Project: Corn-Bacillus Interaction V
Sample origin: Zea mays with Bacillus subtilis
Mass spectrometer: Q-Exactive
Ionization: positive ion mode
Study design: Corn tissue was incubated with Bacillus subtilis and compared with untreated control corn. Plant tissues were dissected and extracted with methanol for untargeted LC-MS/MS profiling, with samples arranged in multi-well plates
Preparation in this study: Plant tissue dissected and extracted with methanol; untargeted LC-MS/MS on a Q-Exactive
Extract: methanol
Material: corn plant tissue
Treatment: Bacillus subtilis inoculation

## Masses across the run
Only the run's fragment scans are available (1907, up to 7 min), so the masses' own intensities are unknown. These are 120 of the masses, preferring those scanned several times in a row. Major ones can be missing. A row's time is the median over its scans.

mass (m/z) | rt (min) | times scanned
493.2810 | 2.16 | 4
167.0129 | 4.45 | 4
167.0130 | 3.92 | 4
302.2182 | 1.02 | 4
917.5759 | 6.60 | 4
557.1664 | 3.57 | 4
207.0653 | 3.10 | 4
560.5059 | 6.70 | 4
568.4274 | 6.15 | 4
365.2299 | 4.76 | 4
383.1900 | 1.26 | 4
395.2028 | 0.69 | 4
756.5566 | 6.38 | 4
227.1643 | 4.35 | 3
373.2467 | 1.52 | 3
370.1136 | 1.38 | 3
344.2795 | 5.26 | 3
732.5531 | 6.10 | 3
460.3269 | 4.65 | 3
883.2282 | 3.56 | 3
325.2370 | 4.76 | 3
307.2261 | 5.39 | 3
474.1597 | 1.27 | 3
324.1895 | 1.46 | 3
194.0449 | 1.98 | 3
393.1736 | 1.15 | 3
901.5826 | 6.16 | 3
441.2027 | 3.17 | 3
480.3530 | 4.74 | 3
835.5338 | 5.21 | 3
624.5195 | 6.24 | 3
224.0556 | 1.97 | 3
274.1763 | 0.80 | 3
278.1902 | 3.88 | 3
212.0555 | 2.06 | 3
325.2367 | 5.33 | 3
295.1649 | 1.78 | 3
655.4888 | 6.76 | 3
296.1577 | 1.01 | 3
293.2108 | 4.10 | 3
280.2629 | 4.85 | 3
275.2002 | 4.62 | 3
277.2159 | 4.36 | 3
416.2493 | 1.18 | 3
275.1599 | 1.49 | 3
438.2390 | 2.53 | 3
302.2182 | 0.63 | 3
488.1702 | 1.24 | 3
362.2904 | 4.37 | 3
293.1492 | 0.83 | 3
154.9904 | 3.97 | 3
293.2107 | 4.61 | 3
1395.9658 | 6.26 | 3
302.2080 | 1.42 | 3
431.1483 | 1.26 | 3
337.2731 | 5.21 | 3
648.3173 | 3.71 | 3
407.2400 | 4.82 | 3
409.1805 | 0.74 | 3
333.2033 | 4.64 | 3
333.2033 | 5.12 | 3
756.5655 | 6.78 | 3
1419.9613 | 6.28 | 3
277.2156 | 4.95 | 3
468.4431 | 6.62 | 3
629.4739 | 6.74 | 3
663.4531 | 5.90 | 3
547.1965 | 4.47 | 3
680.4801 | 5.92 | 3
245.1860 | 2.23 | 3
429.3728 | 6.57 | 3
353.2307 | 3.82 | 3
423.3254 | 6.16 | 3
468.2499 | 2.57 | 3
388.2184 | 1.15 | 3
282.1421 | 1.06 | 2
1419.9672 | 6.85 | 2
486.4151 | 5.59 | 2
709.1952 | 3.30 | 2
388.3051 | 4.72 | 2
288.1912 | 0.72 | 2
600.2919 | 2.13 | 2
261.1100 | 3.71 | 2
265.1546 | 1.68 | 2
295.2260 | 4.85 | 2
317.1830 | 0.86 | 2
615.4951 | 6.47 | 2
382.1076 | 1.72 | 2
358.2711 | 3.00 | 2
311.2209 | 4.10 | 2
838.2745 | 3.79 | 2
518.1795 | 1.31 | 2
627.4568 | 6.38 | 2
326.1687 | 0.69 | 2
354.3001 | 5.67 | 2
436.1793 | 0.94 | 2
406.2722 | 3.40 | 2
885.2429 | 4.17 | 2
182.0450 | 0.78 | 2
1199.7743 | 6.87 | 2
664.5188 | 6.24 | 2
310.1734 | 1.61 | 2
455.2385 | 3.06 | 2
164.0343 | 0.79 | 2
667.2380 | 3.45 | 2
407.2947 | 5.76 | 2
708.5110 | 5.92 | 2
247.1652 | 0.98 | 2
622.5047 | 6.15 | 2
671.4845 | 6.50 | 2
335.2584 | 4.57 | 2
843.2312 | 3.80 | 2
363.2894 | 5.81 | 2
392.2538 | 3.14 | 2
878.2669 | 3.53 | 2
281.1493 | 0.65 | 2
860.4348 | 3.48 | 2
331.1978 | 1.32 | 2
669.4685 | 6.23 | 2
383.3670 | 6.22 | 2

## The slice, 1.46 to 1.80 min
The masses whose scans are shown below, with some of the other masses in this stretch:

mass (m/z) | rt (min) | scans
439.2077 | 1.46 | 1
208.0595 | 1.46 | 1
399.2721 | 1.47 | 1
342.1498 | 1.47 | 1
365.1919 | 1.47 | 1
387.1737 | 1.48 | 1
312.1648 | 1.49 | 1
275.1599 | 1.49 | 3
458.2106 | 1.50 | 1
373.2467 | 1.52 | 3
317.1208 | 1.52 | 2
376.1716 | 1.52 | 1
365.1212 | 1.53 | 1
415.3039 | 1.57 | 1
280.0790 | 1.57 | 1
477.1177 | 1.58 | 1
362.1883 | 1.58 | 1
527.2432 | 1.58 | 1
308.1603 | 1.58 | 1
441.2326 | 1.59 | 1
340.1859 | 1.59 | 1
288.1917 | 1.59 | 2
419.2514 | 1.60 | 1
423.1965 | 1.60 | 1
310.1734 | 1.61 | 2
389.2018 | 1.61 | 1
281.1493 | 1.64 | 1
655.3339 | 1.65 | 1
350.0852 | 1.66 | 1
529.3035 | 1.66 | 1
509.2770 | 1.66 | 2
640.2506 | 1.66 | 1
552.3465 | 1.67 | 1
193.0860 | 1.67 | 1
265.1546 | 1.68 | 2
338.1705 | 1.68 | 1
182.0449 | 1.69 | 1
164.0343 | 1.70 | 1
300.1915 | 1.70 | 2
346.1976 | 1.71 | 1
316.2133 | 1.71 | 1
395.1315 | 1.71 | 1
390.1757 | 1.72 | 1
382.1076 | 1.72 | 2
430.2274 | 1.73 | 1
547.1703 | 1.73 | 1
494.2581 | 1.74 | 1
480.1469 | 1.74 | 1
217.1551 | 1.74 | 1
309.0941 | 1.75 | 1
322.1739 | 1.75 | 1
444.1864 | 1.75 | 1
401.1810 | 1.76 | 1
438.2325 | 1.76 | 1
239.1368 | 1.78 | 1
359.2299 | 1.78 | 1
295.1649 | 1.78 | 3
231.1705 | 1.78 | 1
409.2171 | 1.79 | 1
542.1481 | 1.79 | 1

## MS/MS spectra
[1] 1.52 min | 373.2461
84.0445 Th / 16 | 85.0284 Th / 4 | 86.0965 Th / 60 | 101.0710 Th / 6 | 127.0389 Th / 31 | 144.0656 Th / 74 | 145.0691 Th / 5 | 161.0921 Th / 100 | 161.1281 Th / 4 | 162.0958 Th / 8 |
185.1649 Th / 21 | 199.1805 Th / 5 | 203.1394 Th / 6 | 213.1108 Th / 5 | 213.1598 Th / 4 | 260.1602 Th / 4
Tentative composition C17H33N4O5+. A better scan would help confirm this. Estimated probability 0.71.
Assigned peaks:
- 260.1602 C11H22N3O4+
- 213.1598 C11H21N2O2+
- 203.1394 C9H19N2O3+
- 199.1805 C11H23N2O+
- 185.1649 C10H21N2O+
- 161.1281 C7H17N2O2+
- 161.0921 C6H13N2O3+
- 144.0656 C6H10NO3+
- 127.0389 C6H7O3+
- 101.0710 C4H9N2O+
- 86.0965 C5H12N+
- 85.0284 C4H5O2+
- 84.0445 C4H6NO+

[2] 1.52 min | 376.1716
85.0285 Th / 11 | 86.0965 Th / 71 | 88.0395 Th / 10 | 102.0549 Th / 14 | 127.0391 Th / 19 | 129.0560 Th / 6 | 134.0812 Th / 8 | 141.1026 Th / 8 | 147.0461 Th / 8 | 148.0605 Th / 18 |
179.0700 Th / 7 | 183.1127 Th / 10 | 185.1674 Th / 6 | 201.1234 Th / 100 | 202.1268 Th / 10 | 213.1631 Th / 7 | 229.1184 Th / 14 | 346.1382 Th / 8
Likely formula C15H25N3O8 ([M+H]+, ion C15H26N3O8+). Estimated probability 0.93.
Assigned peaks:
- 229.1184 C10H17N2O4+
- 201.1234 C9H17N2O3+
- 183.1127 C9H15N2O2+
- 179.0700 C10H11O3+
- 148.0605 C5H10NO4+
- 141.1026 C7H13N2O+
- 134.0812 C5H12NO3+
- 127.0391 C6H7O3+
- 102.0549 C4H8NO2+
- 88.0395 C3H6NO2+
- 86.0965 C5H12N+
- 85.0285 C4H5O2+

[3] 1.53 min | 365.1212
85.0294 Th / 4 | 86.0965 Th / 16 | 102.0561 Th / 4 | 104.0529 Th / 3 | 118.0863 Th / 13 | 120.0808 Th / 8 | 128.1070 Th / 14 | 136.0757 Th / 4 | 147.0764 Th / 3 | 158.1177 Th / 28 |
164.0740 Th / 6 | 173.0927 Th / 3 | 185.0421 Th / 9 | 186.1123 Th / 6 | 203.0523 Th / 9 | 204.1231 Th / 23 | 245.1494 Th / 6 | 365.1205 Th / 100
Small ions: 147.0764 C5H11N2O3+, 120.0808 C8H10N+, 118.0863 C5H12NO2+, 86.0965 C5H12N+, 85.0294 C4H5O2+. Possible markers: 120.0808 (phenylalanine immonium), 86.0965 (leucine or isoleucine immonium). Formula: undetermined. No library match.

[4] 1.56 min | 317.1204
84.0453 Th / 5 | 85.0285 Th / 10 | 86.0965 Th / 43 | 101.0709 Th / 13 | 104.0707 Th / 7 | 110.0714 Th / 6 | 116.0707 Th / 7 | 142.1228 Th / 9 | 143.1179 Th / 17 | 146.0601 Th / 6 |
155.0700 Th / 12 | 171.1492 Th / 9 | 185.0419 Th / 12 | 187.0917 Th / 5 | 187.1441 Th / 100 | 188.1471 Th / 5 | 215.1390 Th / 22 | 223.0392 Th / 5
Small ions: 116.0707 C5H10NO2+, 104.0707 C4H10NO2+, 101.0709 C4H9N2O+, 86.0965 C5H12N+, 85.0285 C4H5O2+. Possible markers: 86.0965 (leucine or isoleucine immonium). Formula: undetermined. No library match.

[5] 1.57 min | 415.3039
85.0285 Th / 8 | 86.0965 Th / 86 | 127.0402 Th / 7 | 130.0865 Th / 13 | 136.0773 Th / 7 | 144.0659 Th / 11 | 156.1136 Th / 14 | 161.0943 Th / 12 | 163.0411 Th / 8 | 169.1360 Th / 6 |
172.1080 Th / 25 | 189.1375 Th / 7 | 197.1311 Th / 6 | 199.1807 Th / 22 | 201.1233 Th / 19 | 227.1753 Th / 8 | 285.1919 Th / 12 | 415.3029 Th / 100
Likely formula C19H38N6O4 ([M+H]+, ion C19H39N6O4+). Estimated probability 0.97. Likely class: Polypeptides.
Assigned peaks:
- 415.3029 precursor
- 285.1919 C13H25N4O3+
- 227.1753 C12H23N2O2+
- 201.1233 C9H17N2O3+
- 199.1807 C11H23N2O+
- 189.1375 C12H17N2+
- 172.1080 C7H14N3O2+
- 161.0943 C9H11N3+•
- 156.1136 C7H14N3O+
- 144.0659 C6H10NO3+
- 130.0865 C6H12NO2+
- 86.0965 C5H12N+
- 85.0285 C4H5O2+

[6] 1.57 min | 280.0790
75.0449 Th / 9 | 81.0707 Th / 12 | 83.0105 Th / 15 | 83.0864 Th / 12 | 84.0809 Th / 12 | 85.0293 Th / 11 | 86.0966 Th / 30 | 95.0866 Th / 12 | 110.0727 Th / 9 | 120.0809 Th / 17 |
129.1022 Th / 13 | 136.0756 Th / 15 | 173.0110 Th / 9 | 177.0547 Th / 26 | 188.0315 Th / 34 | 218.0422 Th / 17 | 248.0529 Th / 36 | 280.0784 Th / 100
Tentative composition C11H15NNaO6+. A better scan would help confirm this. Estimated probability 0.76.
Assigned peaks:
- 280.0784 precursor
- 248.0529 C10H11NNaO5+ loss of CH4O
- 218.0422 C9H9NNaO4+ loss of C2H6O2
- 188.0315 C8H7NNaO3+ loss of C3H8O3
- 177.0547 C10H9O3+
- 136.0756 C8H10NO+
- 120.0809 C8H10N+
- 86.0966 C5H12N+
- 85.0293 C4H5O2+
- 84.0809 C5H10N+
- 83.0864 C6H11+
- 83.0105 C2H4NaO2+
- 81.0707 C6H9+
- 75.0449 C3H7O2+

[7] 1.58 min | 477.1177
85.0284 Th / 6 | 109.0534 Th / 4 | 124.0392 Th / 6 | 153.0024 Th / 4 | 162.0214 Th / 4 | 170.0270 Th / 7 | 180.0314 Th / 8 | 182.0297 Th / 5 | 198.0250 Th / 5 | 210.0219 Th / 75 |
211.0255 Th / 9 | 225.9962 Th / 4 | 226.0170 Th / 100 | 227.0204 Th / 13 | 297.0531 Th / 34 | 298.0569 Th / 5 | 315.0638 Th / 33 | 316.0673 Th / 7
Likely formula C18H24N2O11S ([M+H]+, ion C18H25N2O11S+). Estimated probability 0.74.
Assigned peaks:
- 315.0638 C12H15N2O6S+
- 297.0531 C12H13N2O5S+
- 226.0170 C9H8NO4S+
- 210.0219 C9H8NO3S+
- 198.0250 C4H8NO8+
- 182.0297 C4H8NO7+
- 170.0270 C7H8NO2S+
- 162.0214 C5H8NO3S+
- 124.0392 C6H6NO2+
- 85.0284 C4H5O2+

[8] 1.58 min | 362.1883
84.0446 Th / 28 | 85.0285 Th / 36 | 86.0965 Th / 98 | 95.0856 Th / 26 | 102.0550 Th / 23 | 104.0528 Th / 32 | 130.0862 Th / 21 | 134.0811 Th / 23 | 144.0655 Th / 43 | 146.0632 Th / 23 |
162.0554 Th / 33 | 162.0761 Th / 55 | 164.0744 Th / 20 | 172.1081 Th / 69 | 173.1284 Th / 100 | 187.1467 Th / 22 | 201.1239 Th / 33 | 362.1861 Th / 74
Small ions: 144.0655 C6H10NO3+, 134.0811 C5H12NO3+, 102.0550 C4H8NO2+, 95.0856 C7H11+, 86.0965 C5H12N+, 85.0285 C4H5O2+, 84.0446 C4H6NO+. Possible markers: 86.0965 (leucine or isoleucine immonium), 84.0446 (glutamate or glutamine fragment). Formula: undetermined. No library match.

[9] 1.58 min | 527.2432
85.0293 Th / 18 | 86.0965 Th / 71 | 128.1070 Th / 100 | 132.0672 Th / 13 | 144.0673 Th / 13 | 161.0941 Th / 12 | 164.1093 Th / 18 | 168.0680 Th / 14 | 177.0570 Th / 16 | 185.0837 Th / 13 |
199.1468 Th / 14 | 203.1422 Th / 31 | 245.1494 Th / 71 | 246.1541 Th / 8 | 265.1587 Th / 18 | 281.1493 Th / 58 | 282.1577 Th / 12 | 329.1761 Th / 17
Small ions: 86.0965 C5H12N+, 85.0293 C4H5O2+. Possible markers: 86.0965 (leucine or isoleucine immonium). Formula: undetermined. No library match.

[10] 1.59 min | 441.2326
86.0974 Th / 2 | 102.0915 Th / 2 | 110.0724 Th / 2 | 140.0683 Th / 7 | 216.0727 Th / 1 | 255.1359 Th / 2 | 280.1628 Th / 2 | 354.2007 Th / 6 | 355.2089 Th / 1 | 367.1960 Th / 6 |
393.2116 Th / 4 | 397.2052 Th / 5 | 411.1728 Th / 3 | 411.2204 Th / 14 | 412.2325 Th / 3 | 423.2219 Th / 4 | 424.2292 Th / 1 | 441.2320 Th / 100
Tentative composition C18H34N4NaO7+. Another ion of the same compound would help confirm this. Estimated probability 0.72.
Assigned peaks:
- 441.2320 precursor
- 424.2292 C18H33N4NaO6+•
- 423.2219 C18H32N4NaO6+ loss of H2O
- 411.2204 C17H32N4NaO6+ loss of CH2O
- 397.2052 C16H30N4NaO6+ loss of C2H4O
- 393.2116 C17H30N4NaO5+ loss of CH4O2
- 280.1628 C12H23N3NaO3+
- 140.0683 C5H11NNaO2+
- 102.0915 C5H12NO+
- 86.0974 C5H12N+

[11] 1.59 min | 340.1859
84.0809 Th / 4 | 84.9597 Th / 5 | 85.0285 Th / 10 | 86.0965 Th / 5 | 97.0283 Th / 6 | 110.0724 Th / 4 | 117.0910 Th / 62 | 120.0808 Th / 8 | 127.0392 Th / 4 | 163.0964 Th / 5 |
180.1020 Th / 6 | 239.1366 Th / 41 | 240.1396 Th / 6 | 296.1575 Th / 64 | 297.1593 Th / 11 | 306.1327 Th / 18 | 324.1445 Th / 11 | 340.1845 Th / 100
Small ions: 120.0808 C8H10N+, 86.0965 C5H12N+, 85.0285 C4H5O2+, 84.0809 C5H10N+. Formula: undetermined. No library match.

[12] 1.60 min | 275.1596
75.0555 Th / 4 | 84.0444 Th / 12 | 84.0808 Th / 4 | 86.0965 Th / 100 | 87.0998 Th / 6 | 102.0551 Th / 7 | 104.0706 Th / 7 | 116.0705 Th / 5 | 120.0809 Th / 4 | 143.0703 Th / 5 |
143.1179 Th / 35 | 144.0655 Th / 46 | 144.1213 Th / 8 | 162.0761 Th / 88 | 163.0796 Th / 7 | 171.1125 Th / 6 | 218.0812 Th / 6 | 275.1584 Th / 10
Level 3: related to the [M+H]+ ion of Leu-Glu, CC(C)CC(N)C(=O)NC(CCC(=O)O)C(=O)O, with +CH2 (+14.0157 Da). (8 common, 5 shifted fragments) Ion C12H23N2O5+, neutral C12H22N2O5. Treat the relationship as a lead only.
Assigned peaks:
- 275.1584 precursor
- 171.1125 C8H15N2O2+
- 162.0761 C6H12NO4+
- 144.0655 C6H10NO3+
- 143.1179 C7H15N2O+
- 116.0705 C5H10NO2+
- 102.0551 C4H8NO2+
- 86.0965 C5H12N+
- 84.0808 C5H10N+
- 84.0444 C4H6NO+

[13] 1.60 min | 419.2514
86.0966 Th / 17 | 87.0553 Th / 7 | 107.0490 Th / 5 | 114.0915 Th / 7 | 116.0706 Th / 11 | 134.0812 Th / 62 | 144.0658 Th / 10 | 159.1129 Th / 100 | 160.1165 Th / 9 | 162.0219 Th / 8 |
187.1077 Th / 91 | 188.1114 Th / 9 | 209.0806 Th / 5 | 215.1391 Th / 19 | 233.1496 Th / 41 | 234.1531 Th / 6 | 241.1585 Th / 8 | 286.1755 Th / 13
Tentative composition C18H35N4O7+. Estimated probability 0.74.
Assigned peaks:
- 286.1755 C13H24N3O4+
- 233.1496 C10H21N2O4+
- 215.1391 C10H19N2O3+
- 209.0806 C11H13O4+
- 187.1077 C8H15N2O3+
- 159.1129 C7H15N2O2+
- 144.0658 C6H10NO3+
- 134.0812 C5H12NO3+
- 116.0706 C5H10NO2+
- 114.0915 C6H12NO+
- 107.0490 C7H7O+
- 87.0553 C3H7N2O+
- 86.0966 C5H12N+

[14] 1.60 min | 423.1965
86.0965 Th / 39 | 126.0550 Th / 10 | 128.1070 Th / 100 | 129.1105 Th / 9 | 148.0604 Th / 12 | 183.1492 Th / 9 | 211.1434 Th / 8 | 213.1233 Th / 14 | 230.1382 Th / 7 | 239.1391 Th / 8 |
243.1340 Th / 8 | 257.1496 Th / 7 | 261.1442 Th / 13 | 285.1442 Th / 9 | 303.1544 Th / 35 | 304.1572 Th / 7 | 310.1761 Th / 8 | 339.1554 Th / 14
Tentative composition C17H31N2O10+. This spectrum alone may not be enough to confirm it. Estimated probability 0.53.
Assigned peaks:
- 339.1554 C16H23N2O6+
- 303.1544 C13H23N2O6+
- 285.1442 C13H21N2O5+
- 261.1442 C11H21N2O5+
- 257.1496 C12H21N2O4+
- 243.1340 C11H19N2O4+
- 239.1391 C12H19N2O3+
- 230.1382 C11H20NO4+
- 213.1233 C10H17N2O3+
- 211.1434 C11H19N2O2+
- 183.1492 C10H19N2O+
- 148.0604 C5H10NO4+
- 128.1070 C7H14NO+
- 126.0550 C6H8NO2+
- 86.0965 C5H12N+

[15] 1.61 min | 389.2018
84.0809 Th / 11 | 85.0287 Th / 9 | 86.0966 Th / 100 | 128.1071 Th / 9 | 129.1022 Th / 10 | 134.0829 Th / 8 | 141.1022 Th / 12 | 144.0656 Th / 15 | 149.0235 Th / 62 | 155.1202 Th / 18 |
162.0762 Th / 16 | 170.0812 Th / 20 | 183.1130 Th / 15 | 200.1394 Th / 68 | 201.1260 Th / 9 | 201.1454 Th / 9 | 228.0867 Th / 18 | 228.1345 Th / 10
Likely formula C16H28N4O7 ([M+H]+, ion C16H29N4O7+). Estimated probability 0.97.
Assigned peaks:
- 228.1345 C10H18N3O3+
- 228.0867 C10H14NO5+
- 200.1394 C9H18N3O2+
- 183.1130 C9H15N2O2+
- 170.0812 C8H12NO3+
- 162.0762 C6H12NO4+
- 149.0235 C8H5O3+
- 144.0656 C6H10NO3+
- 141.1022 C7H13N2O+
- 129.1022 C6H13N2O+
- 128.1071 C7H14NO+
- 86.0966 C5H12N+
- 85.0287 C4H5O2+
- 84.0809 C5H10N+

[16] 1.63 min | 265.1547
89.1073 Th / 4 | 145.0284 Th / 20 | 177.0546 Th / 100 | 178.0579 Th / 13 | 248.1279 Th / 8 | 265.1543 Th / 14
[M+H]+, C14H20N2O3, COc1cc(C=CC(=O)NCCCCN)ccc1O, Feruloylputrescine [level 2].
Assigned peaks:
- 265.1543 precursor
- 248.1279 C14H18NO3+ loss of NH3
- 177.0546 C10H9O3+ feruloyl acylium
- 145.0284 C9H5O2+
- 89.1073 C4H13N2+ (*NCCCCN)

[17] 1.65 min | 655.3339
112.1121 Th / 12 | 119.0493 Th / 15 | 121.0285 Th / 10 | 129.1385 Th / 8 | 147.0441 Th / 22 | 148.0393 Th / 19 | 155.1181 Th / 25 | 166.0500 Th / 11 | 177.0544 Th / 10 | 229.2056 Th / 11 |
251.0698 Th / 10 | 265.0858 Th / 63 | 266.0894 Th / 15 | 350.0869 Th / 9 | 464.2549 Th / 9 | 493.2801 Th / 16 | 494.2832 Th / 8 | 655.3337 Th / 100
Likely formula C34H46N4O9 ([M+H]+, ion C34H47N4O9+). Estimated probability 0.84.
Assigned peaks:
- 655.3337 precursor
- 464.2549 C27H34N3O4+
- 350.0869 C16H16NO8+
- 265.0858 C17H13O3+
- 251.0698 C16H11O3+
- 177.0544 C10H9O3+
- 166.0500 C8H8NO3+
- 155.1181 C8H15N2O+
- 148.0393 C8H6NO2+
- 147.0441 C9H7O2+
- 129.1385 C7H17N2+
- 121.0285 C7H5O2+
- 119.0493 C8H7O+
- 112.1121 C7H14N+

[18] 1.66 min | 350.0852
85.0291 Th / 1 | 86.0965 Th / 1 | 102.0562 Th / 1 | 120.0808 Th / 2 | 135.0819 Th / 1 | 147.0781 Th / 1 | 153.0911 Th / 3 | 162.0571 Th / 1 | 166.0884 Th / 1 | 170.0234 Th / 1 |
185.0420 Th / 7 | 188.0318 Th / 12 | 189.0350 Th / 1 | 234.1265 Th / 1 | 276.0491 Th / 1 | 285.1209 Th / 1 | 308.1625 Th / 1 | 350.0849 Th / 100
Likely formula C14H17NO8 ([M+Na]+, ion C14H17NNaO8+). A better scan would help confirm this. Estimated probability 0.91.
Assigned peaks:
- 350.0849 precursor
- 188.0318 C8H7NNaO3+
- 185.0420 C6H10NaO5+
- 153.0911 C9H13O2+
- 147.0781 C8H12NaO+
- 120.0808 C8H10N+
- 86.0965 C5H12N+
- 85.0291 C4H5O2+
Candidates for C14H17NO8 [M+Na]+, with the chance of each:
- HBOA + O-Hex, O=C1Nc2ccccc2OC1OC1OC(CO)C(O)C(O)C1O (0.31)
- O=C1Oc2ccccc2NC1OC1OC(CO)C(O)C(O)C1O (0.05)
- not listed (0.64)

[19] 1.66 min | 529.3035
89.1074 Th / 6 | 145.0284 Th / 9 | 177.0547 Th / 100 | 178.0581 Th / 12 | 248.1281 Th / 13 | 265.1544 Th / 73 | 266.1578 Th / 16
Appears at about the same time as scan 16, and together they fit one molecule, C14H20N2O3, as [M+H]+ there and [2M+H]+ here. That would make the ion C28H41N4O6+.
Assigned peaks:
- 265.1544 C14H21N2O3+
- 248.1281 C14H18NO3+
- 177.0547 C10H9O3+
- 145.0284 C9H5O2+
- 89.1074 C4H13N2+

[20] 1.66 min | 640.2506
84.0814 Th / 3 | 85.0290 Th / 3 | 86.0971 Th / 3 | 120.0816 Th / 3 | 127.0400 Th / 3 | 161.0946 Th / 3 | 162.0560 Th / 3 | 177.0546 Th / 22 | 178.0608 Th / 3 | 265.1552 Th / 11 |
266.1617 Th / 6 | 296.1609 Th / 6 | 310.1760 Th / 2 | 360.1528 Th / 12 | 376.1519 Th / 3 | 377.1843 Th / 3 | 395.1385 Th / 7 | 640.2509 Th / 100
Small ions: 127.0400 C6H7O3+, 120.0816 C8H10N+, 86.0971 C5H12N+, 85.0290 C4H5O2+, 84.0814 C5H10N+. Formula: undetermined. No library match.

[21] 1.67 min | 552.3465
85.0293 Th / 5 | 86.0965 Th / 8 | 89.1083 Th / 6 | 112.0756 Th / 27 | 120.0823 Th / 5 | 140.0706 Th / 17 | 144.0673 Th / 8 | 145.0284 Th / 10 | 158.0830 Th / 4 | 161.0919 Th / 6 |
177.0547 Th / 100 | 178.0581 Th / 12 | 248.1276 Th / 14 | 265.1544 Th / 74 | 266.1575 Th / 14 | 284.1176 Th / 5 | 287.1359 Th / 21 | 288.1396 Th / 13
Small ions: 161.0919 C6H13N2O3+, 89.1083 C4H13N2+, 86.0965 C5H12N+, 85.0293 C4H5O2+. Formula: undetermined. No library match.

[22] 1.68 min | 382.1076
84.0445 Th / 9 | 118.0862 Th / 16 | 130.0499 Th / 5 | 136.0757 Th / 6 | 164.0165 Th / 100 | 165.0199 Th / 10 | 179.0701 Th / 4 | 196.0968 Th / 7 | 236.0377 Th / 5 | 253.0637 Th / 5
Small ions: 118.0862 C5H12NO2+, 84.0445 C4H6NO+. Formula candidates: C16H20N3O6S+, score 0.48. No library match.

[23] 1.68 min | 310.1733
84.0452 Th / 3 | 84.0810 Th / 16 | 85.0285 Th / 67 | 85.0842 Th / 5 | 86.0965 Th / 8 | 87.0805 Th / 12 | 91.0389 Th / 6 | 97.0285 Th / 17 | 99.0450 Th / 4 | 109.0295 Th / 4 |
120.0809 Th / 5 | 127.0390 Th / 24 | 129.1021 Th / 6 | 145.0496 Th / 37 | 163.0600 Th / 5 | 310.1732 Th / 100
Small ions: 99.0450 C5H7O2+, 91.0389 C3H7O3+, 86.0965 C5H12N+, 85.0285 C4H5O2+, 84.0810 C5H10N+. Possible markers: 84.0810 (lysine or pipecolate immonium). Formula: undetermined. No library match.

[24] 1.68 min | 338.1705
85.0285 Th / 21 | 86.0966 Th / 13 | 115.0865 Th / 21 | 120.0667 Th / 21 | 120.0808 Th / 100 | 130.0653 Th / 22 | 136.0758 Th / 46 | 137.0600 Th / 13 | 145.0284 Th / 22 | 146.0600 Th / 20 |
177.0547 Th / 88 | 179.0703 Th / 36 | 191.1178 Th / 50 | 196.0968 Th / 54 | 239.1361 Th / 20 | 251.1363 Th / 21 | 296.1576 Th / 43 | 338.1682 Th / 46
Likely formula C16H23N3O5 ([M+H]+, ion C16H24N3O5+). Estimated probability 0.97.
Assigned peaks:
- 338.1682 precursor
- 196.0968 C10H14NO3+
- 191.1178 C11H15N2O+
- 179.0703 C10H11O3+
- 177.0547 C10H9O3+
- 146.0600 C9H8NO+
- 145.0284 C9H5O2+
- 137.0600 C8H9O2+
- 136.0758 C8H10NO+
- 130.0653 C9H8N+
- 120.0808 C8H10N+
- 115.0865 C5H11N2O+
- 86.0966 C5H12N+
- 85.0285 C4H5O2+
Candidates for C16H23N3O5 [M+H]+, with the chance of each:
- Ala-Phe-Thr, CC(N)C(=O)NC(Cc1ccccc1)C(=O)NC(C(=O)O)C(C)O (0.08)
- COC(=O)C(Cc1ccc(O)cc1)NC(=O)C(C)NC(=O)C(C)N (in silico) (0.05)
- Phe-Ala-Thr, CC(NC(=O)C(N)Cc1ccccc1)C(=O)NC(C(=O)O)C(C)O (0.03)
- not listed (0.84)

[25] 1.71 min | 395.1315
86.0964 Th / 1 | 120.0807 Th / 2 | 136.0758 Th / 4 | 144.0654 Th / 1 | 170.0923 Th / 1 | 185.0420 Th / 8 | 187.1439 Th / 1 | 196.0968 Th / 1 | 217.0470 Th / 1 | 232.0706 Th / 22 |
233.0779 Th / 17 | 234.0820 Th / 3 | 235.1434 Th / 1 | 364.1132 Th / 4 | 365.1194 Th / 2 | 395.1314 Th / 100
Syringin, C17H24O9, [M+Na]+, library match (level 2). SMILES COc1cc(C=CCO)cc(OC)c1OC1OC(CO)C(O)C(O)C1O No standard was run, so an isomer is possible.
Assigned peaks:
- 395.1314 precursor
- 365.1194 C16H22NaO8+ loss of CH2O
- 364.1132 C16H21NaO8+•
- 233.0779 C11H14NaO4+
- 232.0706 C11H13NaO4+•
- 217.0470 C10H10NaO4+
- 185.0420 C6H10NaO5+

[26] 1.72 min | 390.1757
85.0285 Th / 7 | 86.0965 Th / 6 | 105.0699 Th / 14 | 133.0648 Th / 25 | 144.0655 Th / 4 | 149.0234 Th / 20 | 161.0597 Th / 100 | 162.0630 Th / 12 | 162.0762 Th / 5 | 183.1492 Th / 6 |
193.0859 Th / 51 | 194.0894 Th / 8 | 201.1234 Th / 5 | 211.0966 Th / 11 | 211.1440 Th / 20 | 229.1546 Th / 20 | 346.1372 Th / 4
Elutes with scan 25, and together they fit one molecule, C17H24O9, as [M+Na]+ there and [M+NH4]+ here. The ion is then C17H28NO9+.
Assigned peaks:
- 211.0966 C11H15O4+
- 193.0859 C11H13O3+
- 162.0762 C6H12NO4+
- 161.0597 C10H9O2+
- 149.0234 C8H5O3+
- 133.0648 C9H9O+
- 105.0699 C8H9+
- 85.0285 C4H5O2+

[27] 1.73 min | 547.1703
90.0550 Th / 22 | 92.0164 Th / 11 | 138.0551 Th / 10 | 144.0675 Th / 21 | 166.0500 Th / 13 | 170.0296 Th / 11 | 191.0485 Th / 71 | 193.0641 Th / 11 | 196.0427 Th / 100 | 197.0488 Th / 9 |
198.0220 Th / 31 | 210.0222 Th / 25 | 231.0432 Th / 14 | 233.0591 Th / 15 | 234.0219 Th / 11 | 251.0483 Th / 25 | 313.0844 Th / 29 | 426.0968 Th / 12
Tentative composition C21H31N4O11S+. Estimated probability 0.63.
Assigned peaks:
- 426.0968 C17H20N3O8S+
- 313.0844 C13H17N2O5S+
- 210.0222 C9H8NO3S+
- 198.0220 C8H8NO3S+
- 196.0427 C9H10NO2S+
- 170.0296 C3H8NO7+
- 166.0500 C8H8NO3+
- 144.0675 C9H8N2+•
- 138.0551 C7H8NO2+
- 92.0164 C2H6NOS+
- 90.0550 C3H8NO2+

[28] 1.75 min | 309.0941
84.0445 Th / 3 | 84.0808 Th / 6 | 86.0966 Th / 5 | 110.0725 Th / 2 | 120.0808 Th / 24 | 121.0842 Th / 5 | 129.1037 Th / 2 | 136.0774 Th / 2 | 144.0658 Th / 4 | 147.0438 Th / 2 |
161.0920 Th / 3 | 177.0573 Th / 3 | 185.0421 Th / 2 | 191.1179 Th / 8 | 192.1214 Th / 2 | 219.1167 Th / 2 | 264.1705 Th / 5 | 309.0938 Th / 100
Small ions: 161.0920 C6H13N2O3+, 144.0658 C6H10NO3+, 120.0808 C8H10N+, 86.0966 C5H12N+, 84.0808 C5H10N+, 84.0445 C4H6NO+. Possible markers: 120.0808 (phenylalanine immonium), 86.0966 (leucine or isoleucine immonium), 84.0808 (lysine or pipecolate immonium). Formula candidates: C11H21N2O4S2+, score 0.09. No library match.

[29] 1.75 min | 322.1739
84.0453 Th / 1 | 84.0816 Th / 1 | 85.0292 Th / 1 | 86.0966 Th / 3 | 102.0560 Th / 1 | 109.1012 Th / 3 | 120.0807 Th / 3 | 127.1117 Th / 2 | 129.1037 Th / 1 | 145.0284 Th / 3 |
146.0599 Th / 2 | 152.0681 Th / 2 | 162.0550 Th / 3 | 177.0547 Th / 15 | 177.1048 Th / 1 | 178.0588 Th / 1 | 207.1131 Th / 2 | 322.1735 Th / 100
Tentative composition C14H25N3NaO4+. This spectrum alone may not be enough to confirm it. Estimated probability 0.66.
Assigned peaks:
- 322.1735 precursor
- 207.1131 C11H15N2O2+
- 177.0547 C10H9O3+
- 162.0550 C9H8NO2+
- 152.0681 C6H11NNaO2+
- 146.0599 C9H8NO+
- 145.0284 C9H5O2+
- 127.1117 C8H15O+
- 120.0807 C8H10N+
- 109.1012 C8H13+
- 86.0966 C5H12N+
- 85.0292 C4H5O2+
- 84.0816 C5H10N+
- 84.0453 C4H6NO+
Candidates for C14H25N3O4 [M+Na]+, with the chance of each:
- Leu-Ala-Pro, CC(C)CC(N)C(=O)NC(C)C(=O)N1CCCC1C(=O)O (0.14)
- Ile-Ala-Pro, CCC(C)C(N)C(=O)NC(C)C(=O)N1CCCC1C(=O)O (0.06)
- not listed (0.80)

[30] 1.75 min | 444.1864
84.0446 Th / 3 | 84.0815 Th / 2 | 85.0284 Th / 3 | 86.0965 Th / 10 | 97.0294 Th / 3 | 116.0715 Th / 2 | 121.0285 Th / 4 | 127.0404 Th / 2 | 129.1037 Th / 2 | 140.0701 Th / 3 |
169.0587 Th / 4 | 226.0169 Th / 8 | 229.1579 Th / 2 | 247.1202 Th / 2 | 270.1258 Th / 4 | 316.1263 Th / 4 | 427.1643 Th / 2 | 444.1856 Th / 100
Small ions: 116.0715 C5H10NO2+, 86.0965 C5H12N+, 85.0284 C4H5O2+, 84.0815 C5H10N+, 84.0446 C4H6NO+. Possible markers: 86.0965 (leucine or isoleucine immonium), 84.0815 (lysine or pipecolate immonium), 84.0446 (glutamate or glutamine fragment). Formula: undetermined. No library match.

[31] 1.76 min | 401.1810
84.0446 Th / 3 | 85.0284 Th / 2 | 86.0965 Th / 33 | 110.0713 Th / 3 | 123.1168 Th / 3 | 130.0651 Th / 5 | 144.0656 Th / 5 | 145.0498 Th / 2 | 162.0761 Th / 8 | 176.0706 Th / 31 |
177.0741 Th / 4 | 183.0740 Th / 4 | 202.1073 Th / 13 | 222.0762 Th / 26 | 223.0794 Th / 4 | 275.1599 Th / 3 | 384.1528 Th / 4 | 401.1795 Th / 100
Small ions: 144.0656 C6H10NO3+, 130.0651 C9H8N+, 123.1168 C9H15+, 86.0965 C5H12N+, 85.0284 C4H5O2+, 84.0446 C4H6NO+. Possible markers: 86.0965 (leucine or isoleucine immonium). Formula: undetermined. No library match.

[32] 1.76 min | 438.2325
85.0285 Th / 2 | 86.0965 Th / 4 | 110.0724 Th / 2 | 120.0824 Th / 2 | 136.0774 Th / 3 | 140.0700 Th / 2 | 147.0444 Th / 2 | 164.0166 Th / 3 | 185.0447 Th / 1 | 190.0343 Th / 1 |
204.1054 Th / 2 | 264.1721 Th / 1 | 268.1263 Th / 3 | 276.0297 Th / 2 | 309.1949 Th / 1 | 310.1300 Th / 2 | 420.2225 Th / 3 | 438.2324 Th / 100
Losses from the precursor: H2O to 420.2225. Small ions: 86.0965 C5H12N+, 85.0285 C4H5O2+. Possible markers: 86.0965 (leucine or isoleucine immonium). Formula: undetermined. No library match.

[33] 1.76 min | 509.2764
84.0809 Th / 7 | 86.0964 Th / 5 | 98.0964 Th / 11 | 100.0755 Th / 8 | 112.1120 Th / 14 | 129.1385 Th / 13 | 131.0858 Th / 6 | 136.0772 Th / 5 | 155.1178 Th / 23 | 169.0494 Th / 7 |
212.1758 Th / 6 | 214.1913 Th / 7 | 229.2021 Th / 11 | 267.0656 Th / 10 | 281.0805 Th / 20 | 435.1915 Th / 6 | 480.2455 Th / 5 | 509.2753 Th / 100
Likely formula C28H36N4O5 ([M+H]+, ion C28H37N4O5+). A better scan would help confirm this. Estimated probability 0.89.
Assigned peaks:
- 509.2753 precursor
- 435.1915 C25H27N2O5+ loss of C3H10N2
- 281.0805 C17H13O4+
- 229.2021 C11H25N4O+
- 214.1913 C11H24N3O+
- 212.1758 C11H22N3O+
- 169.0494 C8H9O4+
- 155.1178 C8H15N2O+
- 131.0858 C10H11+
- 129.1385 C7H17N2+
- 112.1120 C7H14N+
- 100.0755 C5H10NO+
- 98.0964 C6H12N+
- 86.0964 C5H12N+
- 84.0809 C5H10N+

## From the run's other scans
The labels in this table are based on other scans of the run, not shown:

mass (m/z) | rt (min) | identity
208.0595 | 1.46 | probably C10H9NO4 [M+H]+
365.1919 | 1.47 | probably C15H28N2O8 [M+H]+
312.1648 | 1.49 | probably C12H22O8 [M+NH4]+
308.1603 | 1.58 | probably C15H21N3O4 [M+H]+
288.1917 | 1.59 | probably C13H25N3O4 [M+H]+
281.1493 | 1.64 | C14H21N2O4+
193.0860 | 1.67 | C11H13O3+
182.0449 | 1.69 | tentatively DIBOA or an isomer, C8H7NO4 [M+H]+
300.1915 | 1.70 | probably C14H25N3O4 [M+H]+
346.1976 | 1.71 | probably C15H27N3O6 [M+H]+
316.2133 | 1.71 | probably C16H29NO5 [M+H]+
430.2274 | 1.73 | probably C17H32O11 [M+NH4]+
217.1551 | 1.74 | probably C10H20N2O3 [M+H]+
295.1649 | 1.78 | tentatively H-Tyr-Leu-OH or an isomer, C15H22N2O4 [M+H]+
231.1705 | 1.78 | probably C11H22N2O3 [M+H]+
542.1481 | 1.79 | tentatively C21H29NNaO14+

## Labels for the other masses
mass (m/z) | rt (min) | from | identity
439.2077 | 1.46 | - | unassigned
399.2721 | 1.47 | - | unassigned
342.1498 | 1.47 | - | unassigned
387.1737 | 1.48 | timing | probably [M+Na]+ of the molecule that gives 365.1919 (C15H28N2O8)
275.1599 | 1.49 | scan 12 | probably C12H22N2O5 [M+H]+
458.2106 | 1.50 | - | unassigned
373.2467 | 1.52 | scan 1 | tentatively C17H33N4O5+
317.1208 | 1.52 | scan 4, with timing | probably [M+Na]+ of the molecule that gives 312.1648 (C12H22O8)
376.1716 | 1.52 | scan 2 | probably C15H25N3O8 [M+H]+
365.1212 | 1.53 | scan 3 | unassigned
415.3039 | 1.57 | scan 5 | probably C19H38N6O4 [M+H]+
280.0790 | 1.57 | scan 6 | tentatively C11H15NNaO6+
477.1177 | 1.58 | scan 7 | probably C18H24N2O11S [M+H]+
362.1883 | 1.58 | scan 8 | unassigned
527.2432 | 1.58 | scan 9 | unassigned
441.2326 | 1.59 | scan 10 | tentatively C18H34N4NaO7+
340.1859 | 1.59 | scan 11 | unassigned
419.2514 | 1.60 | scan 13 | tentatively C18H35N4O7+
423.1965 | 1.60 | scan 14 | tentatively C17H31N2O10+
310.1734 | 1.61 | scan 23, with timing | probably [M+Na]+ of the molecule that gives 288.1917 (C13H25N3O4)
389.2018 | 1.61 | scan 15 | probably C16H28N4O7 [M+H]+
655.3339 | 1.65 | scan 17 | probably C34H46N4O9 [M+H]+
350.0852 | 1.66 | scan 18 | probably C14H17NO8 [M+Na]+
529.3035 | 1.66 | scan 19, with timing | probably [2M+H]+ of the molecule that gives 265.1546 (putatively Feruloylputrescine)
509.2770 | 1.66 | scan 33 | probably C28H36N4O5 [M+H]+
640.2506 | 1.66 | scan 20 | unassigned
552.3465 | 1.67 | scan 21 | unassigned
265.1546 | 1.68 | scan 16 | putatively Feruloylputrescine, C14H20N2O3 [M+H]+
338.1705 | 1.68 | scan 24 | probably C16H23N3O5 [M+H]+
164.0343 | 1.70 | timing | probably [M+H-H2O]+ of the molecule that gives 182.0449 (tentatively DIBOA or an isomer)
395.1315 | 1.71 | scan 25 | putatively Syringin or an isomer, C17H24O9 [M+Na]+
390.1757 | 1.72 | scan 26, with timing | probably [M+NH4]+ of the molecule that gives 395.1315 (putatively Syringin or an isomer)
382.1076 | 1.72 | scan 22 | unassigned
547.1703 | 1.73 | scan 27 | tentatively C21H31N4O11S+
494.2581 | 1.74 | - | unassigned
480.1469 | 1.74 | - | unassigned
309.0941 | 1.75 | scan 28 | unassigned
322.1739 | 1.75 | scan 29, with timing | probably [M+Na]+ of the molecule that gives 300.1915 (C14H25N3O4)
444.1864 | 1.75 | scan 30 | unassigned
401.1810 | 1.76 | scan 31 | unassigned
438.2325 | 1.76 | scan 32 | unassigned
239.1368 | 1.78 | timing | probably [M+Na]+ of the molecule that gives 217.1551 (C10H20N2O3)
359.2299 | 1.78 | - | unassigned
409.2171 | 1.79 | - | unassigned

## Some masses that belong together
- At 1.47 min, 2 masses probably come from one molecule, C15H28N2O8: 365.1919 [M+H]+ and 387.1737 [M+Na]+.
- At 1.49 min, 2 masses probably come from one molecule, C12H22O8: 312.1648 [M+NH4]+ and 317.1208 [M+Na]+.
- At 1.59 min, 2 masses probably come from one molecule, C13H25N3O4: 288.1917 [M+H]+ and 310.1734 [M+Na]+.
- At 1.68 min, 2 masses probably come from one molecule, putatively Feruloylputrescine (C14H20N2O3): 265.1546 [M+H]+ and 529.3035 [2M+H]+.
- At 1.69 min, 2 masses probably come from one molecule, tentatively DIBOA or an isomer (C8H7NO4): 182.0449 [M+H]+ and 164.0343 [M+H-H2O]+.
- At 1.70 min, 2 masses probably come from one molecule, C14H25N3O4: 300.1915 [M+H]+ and 322.1739 [M+Na]+.
- At 1.71 min, 2 masses probably come from one molecule, putatively Syringin or an isomer (C17H24O9): 395.1315 [M+Na]+ and 390.1757 [M+NH4]+.
- At 1.74 min, 2 masses probably come from one molecule, C10H20N2O3: 217.1551 [M+H]+ and 239.1368 [M+Na]+.